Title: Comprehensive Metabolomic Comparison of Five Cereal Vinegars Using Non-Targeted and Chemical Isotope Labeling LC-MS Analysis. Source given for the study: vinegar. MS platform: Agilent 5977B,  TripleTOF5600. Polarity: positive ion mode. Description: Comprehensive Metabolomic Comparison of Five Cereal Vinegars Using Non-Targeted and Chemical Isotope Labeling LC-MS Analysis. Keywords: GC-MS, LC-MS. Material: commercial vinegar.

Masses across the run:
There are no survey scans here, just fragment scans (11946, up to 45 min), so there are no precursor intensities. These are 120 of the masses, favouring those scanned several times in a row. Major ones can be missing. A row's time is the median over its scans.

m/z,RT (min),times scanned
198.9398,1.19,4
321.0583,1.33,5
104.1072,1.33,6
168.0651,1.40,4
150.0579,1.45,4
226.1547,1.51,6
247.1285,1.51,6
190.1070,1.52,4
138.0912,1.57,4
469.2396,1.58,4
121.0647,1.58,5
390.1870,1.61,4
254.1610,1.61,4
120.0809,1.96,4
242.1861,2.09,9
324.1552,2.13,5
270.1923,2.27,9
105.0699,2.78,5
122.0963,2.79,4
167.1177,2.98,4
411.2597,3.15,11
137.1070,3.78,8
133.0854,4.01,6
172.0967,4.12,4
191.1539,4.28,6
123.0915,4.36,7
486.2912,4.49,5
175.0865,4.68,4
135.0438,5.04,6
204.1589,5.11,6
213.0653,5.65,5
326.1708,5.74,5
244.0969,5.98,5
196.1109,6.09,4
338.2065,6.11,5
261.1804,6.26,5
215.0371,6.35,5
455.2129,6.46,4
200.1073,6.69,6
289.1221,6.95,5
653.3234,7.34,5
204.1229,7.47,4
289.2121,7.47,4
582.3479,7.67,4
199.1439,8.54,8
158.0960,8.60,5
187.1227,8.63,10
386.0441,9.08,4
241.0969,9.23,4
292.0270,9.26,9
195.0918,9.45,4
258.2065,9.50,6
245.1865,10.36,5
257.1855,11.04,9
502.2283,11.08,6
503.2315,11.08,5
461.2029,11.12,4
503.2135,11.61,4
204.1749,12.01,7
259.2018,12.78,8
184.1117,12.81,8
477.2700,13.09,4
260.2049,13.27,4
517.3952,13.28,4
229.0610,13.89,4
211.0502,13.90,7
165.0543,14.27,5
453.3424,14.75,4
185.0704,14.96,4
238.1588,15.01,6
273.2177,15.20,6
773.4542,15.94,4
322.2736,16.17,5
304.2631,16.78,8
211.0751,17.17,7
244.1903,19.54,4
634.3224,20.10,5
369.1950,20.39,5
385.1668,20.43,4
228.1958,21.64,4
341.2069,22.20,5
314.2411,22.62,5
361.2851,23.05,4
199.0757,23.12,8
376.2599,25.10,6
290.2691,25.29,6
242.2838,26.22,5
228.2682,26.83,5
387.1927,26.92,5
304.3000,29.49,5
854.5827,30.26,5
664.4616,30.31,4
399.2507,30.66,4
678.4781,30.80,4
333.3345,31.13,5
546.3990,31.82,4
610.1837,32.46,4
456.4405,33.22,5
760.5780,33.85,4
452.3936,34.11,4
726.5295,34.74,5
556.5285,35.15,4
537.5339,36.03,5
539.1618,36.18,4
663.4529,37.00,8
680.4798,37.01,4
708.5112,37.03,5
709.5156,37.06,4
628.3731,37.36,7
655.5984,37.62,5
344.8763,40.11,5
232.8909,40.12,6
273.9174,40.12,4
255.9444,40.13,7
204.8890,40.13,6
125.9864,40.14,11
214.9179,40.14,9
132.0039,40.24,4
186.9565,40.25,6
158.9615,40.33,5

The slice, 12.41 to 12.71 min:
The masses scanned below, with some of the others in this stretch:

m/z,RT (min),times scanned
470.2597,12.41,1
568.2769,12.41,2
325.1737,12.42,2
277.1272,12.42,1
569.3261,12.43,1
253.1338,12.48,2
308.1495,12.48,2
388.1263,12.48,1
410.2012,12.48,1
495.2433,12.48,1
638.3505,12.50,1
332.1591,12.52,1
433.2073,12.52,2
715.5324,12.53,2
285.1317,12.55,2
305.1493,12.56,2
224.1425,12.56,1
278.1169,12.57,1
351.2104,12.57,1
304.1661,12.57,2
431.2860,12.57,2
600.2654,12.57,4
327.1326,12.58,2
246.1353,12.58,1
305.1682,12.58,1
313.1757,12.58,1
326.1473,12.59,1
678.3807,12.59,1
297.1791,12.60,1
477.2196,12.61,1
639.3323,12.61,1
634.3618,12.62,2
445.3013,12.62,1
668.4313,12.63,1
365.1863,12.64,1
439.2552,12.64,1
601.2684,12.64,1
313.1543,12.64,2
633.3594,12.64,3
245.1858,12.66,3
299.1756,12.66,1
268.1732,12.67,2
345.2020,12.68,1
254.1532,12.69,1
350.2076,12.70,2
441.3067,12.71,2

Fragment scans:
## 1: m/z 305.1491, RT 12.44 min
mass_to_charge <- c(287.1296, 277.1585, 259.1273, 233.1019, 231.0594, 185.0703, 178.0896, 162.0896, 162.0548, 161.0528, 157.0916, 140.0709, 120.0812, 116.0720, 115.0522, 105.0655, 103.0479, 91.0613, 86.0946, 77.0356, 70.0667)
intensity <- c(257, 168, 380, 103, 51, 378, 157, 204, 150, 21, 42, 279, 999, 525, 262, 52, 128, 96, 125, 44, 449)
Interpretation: Likely formula C16H20N2O4 ([M+H]+, ion C16H21N2O4+). Likely class: Carboxylic acids and derivatives.
Candidates for C16H20N2O4 [M+H]+, with the chance of each: CC(=O)NC(Cc1ccccc1)C(=O)N1CCCC1C(=O)O, p=0.18; COC(=O)C=CCNC(=O)C(Cc1ccccc1)NC(C)=O, p=0.06; C=CCC(NC(C)=O)C(=O)NC(Cc1ccccc1)C(=O)O, p=0.06; C=CCC(NC(=O)C(Cc1ccccc1)NC(C)=O)C(=O)O, p=0.05; not listed, p=0.65
Assigned peaks: 185.0703 C11H9N2O+; 162.0548 C9H8NO2+; 140.0709 C7H10NO2+; 120.0812 C8H10N+; 116.0720 C5H10NO2+; 105.0655 C3H9N2O2+

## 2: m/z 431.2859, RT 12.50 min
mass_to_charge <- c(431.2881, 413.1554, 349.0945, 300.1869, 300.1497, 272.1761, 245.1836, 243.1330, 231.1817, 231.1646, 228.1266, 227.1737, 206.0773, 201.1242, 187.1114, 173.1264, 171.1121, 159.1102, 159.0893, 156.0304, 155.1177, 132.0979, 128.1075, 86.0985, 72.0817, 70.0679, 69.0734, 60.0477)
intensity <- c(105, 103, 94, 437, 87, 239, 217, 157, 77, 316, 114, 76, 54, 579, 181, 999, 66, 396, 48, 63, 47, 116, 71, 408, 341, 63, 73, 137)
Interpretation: Ion formula probably C20H39N4O6+.

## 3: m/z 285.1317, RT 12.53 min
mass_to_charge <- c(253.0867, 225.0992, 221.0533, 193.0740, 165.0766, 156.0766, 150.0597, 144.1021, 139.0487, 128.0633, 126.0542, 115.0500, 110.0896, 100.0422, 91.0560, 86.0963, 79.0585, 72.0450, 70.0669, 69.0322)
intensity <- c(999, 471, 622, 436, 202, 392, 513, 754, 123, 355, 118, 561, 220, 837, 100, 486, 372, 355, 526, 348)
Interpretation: By mass alone: 156.0766 C6H10N3O2+, 115.0500 C4H7N2O2+, 86.0963 C5H12N+, 72.0450 C3H6NO+. Often a marker: 86.0963 (leucine or isoleucine immonium); isomers are possible.

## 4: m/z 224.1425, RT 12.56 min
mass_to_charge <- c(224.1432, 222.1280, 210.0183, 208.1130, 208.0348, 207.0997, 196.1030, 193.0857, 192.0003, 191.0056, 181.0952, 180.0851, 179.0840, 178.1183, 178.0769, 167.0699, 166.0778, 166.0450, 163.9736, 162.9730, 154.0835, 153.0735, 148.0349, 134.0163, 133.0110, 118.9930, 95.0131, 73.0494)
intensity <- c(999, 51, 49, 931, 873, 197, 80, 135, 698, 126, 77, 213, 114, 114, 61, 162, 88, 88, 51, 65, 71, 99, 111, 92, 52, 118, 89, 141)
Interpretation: Ion formula C16H18N+; adduct and structure open. Some main peaks are unassigned, so the spectrum may be mixed.

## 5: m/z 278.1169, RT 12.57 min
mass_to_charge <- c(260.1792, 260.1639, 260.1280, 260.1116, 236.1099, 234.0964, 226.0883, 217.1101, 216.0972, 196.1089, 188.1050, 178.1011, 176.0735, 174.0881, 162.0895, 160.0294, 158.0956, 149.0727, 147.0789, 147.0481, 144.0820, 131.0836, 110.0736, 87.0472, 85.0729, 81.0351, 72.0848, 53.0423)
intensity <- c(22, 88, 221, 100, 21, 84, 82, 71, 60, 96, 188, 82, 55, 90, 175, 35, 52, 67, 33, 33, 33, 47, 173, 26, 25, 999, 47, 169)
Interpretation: Ion formula probably C18H16NO2+. Some main peaks are unassigned, so the spectrum may be mixed.

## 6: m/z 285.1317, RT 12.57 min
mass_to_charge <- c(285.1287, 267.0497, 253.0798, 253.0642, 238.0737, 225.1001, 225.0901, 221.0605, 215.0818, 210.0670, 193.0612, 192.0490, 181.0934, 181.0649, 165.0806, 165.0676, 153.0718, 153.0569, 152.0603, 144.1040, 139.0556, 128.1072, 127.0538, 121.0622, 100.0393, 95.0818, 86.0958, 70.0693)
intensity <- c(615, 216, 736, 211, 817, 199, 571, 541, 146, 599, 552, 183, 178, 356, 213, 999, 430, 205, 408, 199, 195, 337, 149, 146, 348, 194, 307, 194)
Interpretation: By mass alone: 100.0393 C4H6NO2+, 86.0958 C5H12N+. Often a marker: 86.0958 (leucine or isoleucine immonium); isomers are possible.

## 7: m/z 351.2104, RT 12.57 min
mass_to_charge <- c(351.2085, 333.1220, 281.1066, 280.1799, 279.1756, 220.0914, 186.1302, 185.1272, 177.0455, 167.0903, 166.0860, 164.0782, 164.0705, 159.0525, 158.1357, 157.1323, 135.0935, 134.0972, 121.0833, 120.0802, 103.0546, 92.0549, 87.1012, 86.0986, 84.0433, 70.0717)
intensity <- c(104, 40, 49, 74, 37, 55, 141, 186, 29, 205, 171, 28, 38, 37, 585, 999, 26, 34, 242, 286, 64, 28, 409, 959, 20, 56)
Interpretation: Ion formula probably C18H28N3O4+. The selected precursor is its M+1 isotope peak.

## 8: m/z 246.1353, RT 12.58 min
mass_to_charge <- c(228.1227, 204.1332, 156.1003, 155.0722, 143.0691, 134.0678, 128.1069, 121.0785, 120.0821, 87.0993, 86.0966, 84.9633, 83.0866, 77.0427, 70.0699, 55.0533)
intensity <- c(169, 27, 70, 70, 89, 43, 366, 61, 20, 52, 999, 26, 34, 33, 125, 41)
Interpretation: By mass alone: 86.0966 C5H12N+. Often a marker: 86.0966 (leucine or isoleucine immonium); isomers are possible.

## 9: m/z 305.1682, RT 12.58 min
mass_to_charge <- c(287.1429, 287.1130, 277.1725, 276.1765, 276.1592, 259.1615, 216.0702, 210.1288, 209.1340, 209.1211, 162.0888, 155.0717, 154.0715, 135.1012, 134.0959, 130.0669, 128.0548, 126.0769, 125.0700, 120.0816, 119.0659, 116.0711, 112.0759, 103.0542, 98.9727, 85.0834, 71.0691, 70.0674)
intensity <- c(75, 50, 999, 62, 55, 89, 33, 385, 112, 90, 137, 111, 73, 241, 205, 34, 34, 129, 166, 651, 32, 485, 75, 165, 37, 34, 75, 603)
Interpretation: Likely formula C16H21N3O3 ([M+H]+, ion C16H22N3O3+). The selected precursor is its M+1 isotope peak.

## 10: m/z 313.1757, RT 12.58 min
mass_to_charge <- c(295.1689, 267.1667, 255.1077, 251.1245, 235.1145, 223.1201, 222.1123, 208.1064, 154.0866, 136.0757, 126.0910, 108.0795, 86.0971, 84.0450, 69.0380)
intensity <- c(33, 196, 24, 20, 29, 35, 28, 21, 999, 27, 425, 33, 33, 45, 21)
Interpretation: Likely formula C15H24N2O5 ([M+H]+, ion C15H25N2O5+). Likely class: Carboxylic acids and derivatives.
Assigned peaks: 154.0866 C8H12NO2+; 126.0910 C7H12NO+; 84.0450 C4H6NO+

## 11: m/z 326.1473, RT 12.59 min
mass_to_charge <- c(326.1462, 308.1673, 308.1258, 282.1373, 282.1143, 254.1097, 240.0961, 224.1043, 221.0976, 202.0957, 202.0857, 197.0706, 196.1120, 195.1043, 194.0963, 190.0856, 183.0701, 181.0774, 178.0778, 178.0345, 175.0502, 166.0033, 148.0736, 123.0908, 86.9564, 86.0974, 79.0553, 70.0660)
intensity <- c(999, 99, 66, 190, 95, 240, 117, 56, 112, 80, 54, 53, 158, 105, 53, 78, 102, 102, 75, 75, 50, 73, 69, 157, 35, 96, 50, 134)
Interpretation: Likely formula C16H21N3O3 ([M+Na]+, ion C16H21N3NaO3+). This ion alone may not settle the call.
Assigned peaks: 326.1462 C16H21N3NaO3+ precursor; 202.0957 C9H13N3NaO+; 197.0706 C12H9N2O+; 196.1120 C14H14N+; 195.1043 C14H13N+•; 194.0963 C14H12N+; 181.0774 C12H9N2+; 178.0778 C14H10+•; 178.0345 C6H7N2NaO3+•; 175.0502 C9H7N2O2+; 148.0736 C7H11NNaO+; 123.0908 C7H11N2+; 86.0974 C5H12N+; 79.0553 C6H7+; 70.0660 C4H8N+

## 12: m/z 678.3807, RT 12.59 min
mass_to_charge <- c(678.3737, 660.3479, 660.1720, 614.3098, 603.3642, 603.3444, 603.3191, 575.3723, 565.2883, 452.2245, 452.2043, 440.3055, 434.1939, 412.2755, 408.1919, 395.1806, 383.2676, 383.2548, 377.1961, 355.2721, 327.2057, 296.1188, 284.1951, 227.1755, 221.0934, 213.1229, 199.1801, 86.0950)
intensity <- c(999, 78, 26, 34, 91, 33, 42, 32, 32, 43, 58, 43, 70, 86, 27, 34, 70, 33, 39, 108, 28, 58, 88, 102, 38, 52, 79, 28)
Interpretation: No annotation.

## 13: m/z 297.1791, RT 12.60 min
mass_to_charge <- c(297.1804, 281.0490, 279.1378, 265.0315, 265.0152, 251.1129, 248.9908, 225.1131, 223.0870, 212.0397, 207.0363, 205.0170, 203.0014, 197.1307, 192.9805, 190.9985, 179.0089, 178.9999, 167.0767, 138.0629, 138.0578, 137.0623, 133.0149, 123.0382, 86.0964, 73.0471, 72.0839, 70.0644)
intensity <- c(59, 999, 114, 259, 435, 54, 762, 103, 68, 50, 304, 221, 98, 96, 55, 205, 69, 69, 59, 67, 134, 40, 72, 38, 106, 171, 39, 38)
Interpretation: Likely siloxane background ion.

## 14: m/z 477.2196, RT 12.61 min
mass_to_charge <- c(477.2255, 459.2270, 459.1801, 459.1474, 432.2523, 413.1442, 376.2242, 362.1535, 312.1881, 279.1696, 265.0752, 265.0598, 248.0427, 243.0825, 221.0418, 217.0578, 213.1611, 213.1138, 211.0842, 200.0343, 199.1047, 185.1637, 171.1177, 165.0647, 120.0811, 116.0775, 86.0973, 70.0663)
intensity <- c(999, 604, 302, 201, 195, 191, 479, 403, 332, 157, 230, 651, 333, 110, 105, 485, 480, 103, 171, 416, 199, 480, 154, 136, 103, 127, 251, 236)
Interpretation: By mass alone: 171.1177 C13H15+, 120.0811 C8H10N+, 86.0973 C5H12N+, 70.0663 C4H8N+. Often a marker: 120.0811 (phenylalanine immonium), 86.0973 (leucine or isoleucine immonium), 70.0663 (proline immonium); isomers are possible.

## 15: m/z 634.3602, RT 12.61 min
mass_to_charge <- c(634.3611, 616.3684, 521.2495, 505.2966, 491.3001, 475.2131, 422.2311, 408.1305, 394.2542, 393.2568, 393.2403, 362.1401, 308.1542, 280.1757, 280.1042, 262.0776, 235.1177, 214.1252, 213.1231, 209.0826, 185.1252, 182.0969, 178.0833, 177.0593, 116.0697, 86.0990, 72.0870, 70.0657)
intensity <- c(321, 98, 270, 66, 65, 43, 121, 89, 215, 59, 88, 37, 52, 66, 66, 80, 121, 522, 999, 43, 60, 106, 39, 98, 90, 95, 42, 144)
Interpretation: Ion formula probably C31H49N6O8+. The selected precursor is its M+1 isotope peak.

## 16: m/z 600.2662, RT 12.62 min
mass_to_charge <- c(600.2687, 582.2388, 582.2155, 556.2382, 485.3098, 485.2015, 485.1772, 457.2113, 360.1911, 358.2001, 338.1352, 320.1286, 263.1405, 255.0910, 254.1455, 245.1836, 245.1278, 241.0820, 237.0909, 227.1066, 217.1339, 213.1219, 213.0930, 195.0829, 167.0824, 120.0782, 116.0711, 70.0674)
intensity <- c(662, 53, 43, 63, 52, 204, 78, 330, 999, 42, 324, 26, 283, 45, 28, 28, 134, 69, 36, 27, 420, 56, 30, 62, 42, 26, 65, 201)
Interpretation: Likely formula C29H37N5O9 ([M+H]+, ion C29H38N5O9+). Likely class: Polypeptides.
Candidates for C29H37N5O9 [M+H]+, with the chance of each: O=C(O)CCC(NC(=O)C1CCC(=O)N1)C(=O)N1CCCC1C(=O)NC(Cc1ccccc1)C(=O)N1CCCC1C(=O)O (in silico), p=0.13; not listed, p=0.87
Assigned peaks: 600.2687 C29H38N5O9+ precursor; 556.2382 C27H34N5O8+ loss of C2H4O; 485.2015 C24H29N4O7+; 338.1352 C15H20N3O6+; 263.1405 C14H19N2O3+; 255.0910 C18H11N2+; 241.0820 C10H13N2O5+; 217.1339 C13H17N2O+; 167.0824 C8H11N2O2+; 116.0711 C5H10NO2+

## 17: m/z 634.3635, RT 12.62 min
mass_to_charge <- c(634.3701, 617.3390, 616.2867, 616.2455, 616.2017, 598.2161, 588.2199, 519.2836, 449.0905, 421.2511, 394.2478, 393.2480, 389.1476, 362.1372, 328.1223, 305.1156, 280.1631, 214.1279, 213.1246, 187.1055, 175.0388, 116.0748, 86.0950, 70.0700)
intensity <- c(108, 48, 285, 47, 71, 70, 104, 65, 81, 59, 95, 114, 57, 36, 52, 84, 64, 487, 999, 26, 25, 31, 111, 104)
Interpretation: Likely formula C31H48N6O8 ([M+H]+, ion C31H49N6O8+). Likely class: Polypeptides. The selected precursor is its M+1 isotope peak.

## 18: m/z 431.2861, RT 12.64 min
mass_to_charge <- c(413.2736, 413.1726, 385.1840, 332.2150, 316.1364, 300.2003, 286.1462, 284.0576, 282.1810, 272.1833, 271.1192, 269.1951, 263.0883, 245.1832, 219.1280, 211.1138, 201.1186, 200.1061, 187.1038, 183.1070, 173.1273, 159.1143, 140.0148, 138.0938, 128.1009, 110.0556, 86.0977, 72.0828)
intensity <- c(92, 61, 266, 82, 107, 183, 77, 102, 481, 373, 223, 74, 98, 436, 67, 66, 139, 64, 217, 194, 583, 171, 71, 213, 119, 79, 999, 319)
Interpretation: Ion formula probably C20H39N4O6+.

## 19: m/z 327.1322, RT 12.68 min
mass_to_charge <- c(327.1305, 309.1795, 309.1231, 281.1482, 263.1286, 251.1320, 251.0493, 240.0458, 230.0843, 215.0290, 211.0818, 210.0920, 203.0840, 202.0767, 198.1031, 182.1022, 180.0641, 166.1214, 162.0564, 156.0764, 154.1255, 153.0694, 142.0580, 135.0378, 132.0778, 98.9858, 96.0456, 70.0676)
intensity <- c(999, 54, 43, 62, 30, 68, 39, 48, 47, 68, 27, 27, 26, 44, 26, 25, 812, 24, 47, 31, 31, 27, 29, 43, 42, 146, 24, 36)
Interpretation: Likely formula C16H20N2O4 ([M+Na]+, ion C16H20N2NaO4+). This ion alone may not settle the call.
Assigned peaks: 327.1305 C16H20N2NaO4+ precursor; 309.1231 C16H18N2NaO3+ loss of H2O; 180.0641 C7H11NNaO3+; 162.0564 C9H8NO2+; 132.0778 C7H11NNa+

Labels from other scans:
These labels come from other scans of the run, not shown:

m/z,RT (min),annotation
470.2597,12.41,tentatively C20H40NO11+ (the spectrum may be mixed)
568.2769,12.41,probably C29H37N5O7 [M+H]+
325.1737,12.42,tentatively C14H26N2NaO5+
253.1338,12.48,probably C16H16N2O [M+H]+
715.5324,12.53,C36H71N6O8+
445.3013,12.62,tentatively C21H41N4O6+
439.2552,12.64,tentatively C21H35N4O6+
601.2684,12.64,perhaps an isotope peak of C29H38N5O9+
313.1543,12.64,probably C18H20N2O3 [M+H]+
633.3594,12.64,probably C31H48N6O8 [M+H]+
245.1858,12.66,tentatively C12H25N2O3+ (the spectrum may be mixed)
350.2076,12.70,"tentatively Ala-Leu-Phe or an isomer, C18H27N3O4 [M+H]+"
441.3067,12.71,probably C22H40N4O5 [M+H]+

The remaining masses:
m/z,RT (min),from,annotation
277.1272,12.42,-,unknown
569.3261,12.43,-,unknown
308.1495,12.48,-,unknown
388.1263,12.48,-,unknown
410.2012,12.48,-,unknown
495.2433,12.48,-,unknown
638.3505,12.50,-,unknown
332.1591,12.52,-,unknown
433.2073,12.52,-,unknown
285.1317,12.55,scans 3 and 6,unknown
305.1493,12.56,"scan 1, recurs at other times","probably C16H20N2O4 [M+H]+ (perhaps background, or a peak's tail)"
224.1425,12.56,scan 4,probably C16H18N+ (the spectrum may be mixed)
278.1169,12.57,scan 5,tentatively C18H16NO2+ (the spectrum may be mixed)
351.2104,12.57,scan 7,perhaps an isotope peak of C18H28N3O4+
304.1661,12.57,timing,probably [M+H]+ of the molecule that gives 326.1473 (C16H21N3O3)
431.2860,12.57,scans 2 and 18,tentatively C20H39N4O6+
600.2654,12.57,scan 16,probably C29H37N5O9 [M+H]+
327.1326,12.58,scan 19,probably C16H20N2O4 [M+Na]+
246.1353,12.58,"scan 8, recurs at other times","unknown (perhaps background, or a peak's tail)"
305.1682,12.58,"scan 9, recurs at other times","perhaps an isotope peak of C16H22N3O3+ (perhaps background, or a peak's tail)"
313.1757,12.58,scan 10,probably C15H24N2O5 [M+H]+
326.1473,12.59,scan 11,probably C16H21N3O3 [M+Na]+
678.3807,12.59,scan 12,unknown
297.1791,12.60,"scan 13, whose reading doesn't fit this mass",unknown
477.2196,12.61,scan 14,unknown
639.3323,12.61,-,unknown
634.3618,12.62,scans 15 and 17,perhaps an isotope peak of C31H49N6O8+
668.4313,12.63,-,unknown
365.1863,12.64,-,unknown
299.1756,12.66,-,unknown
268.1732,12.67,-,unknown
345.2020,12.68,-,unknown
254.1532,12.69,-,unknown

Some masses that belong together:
- At 12.59 min, 2 masses probably come from one molecule, C16H21N3O3: 326.1473 [M+Na]+ and 304.1661 [M+H]+.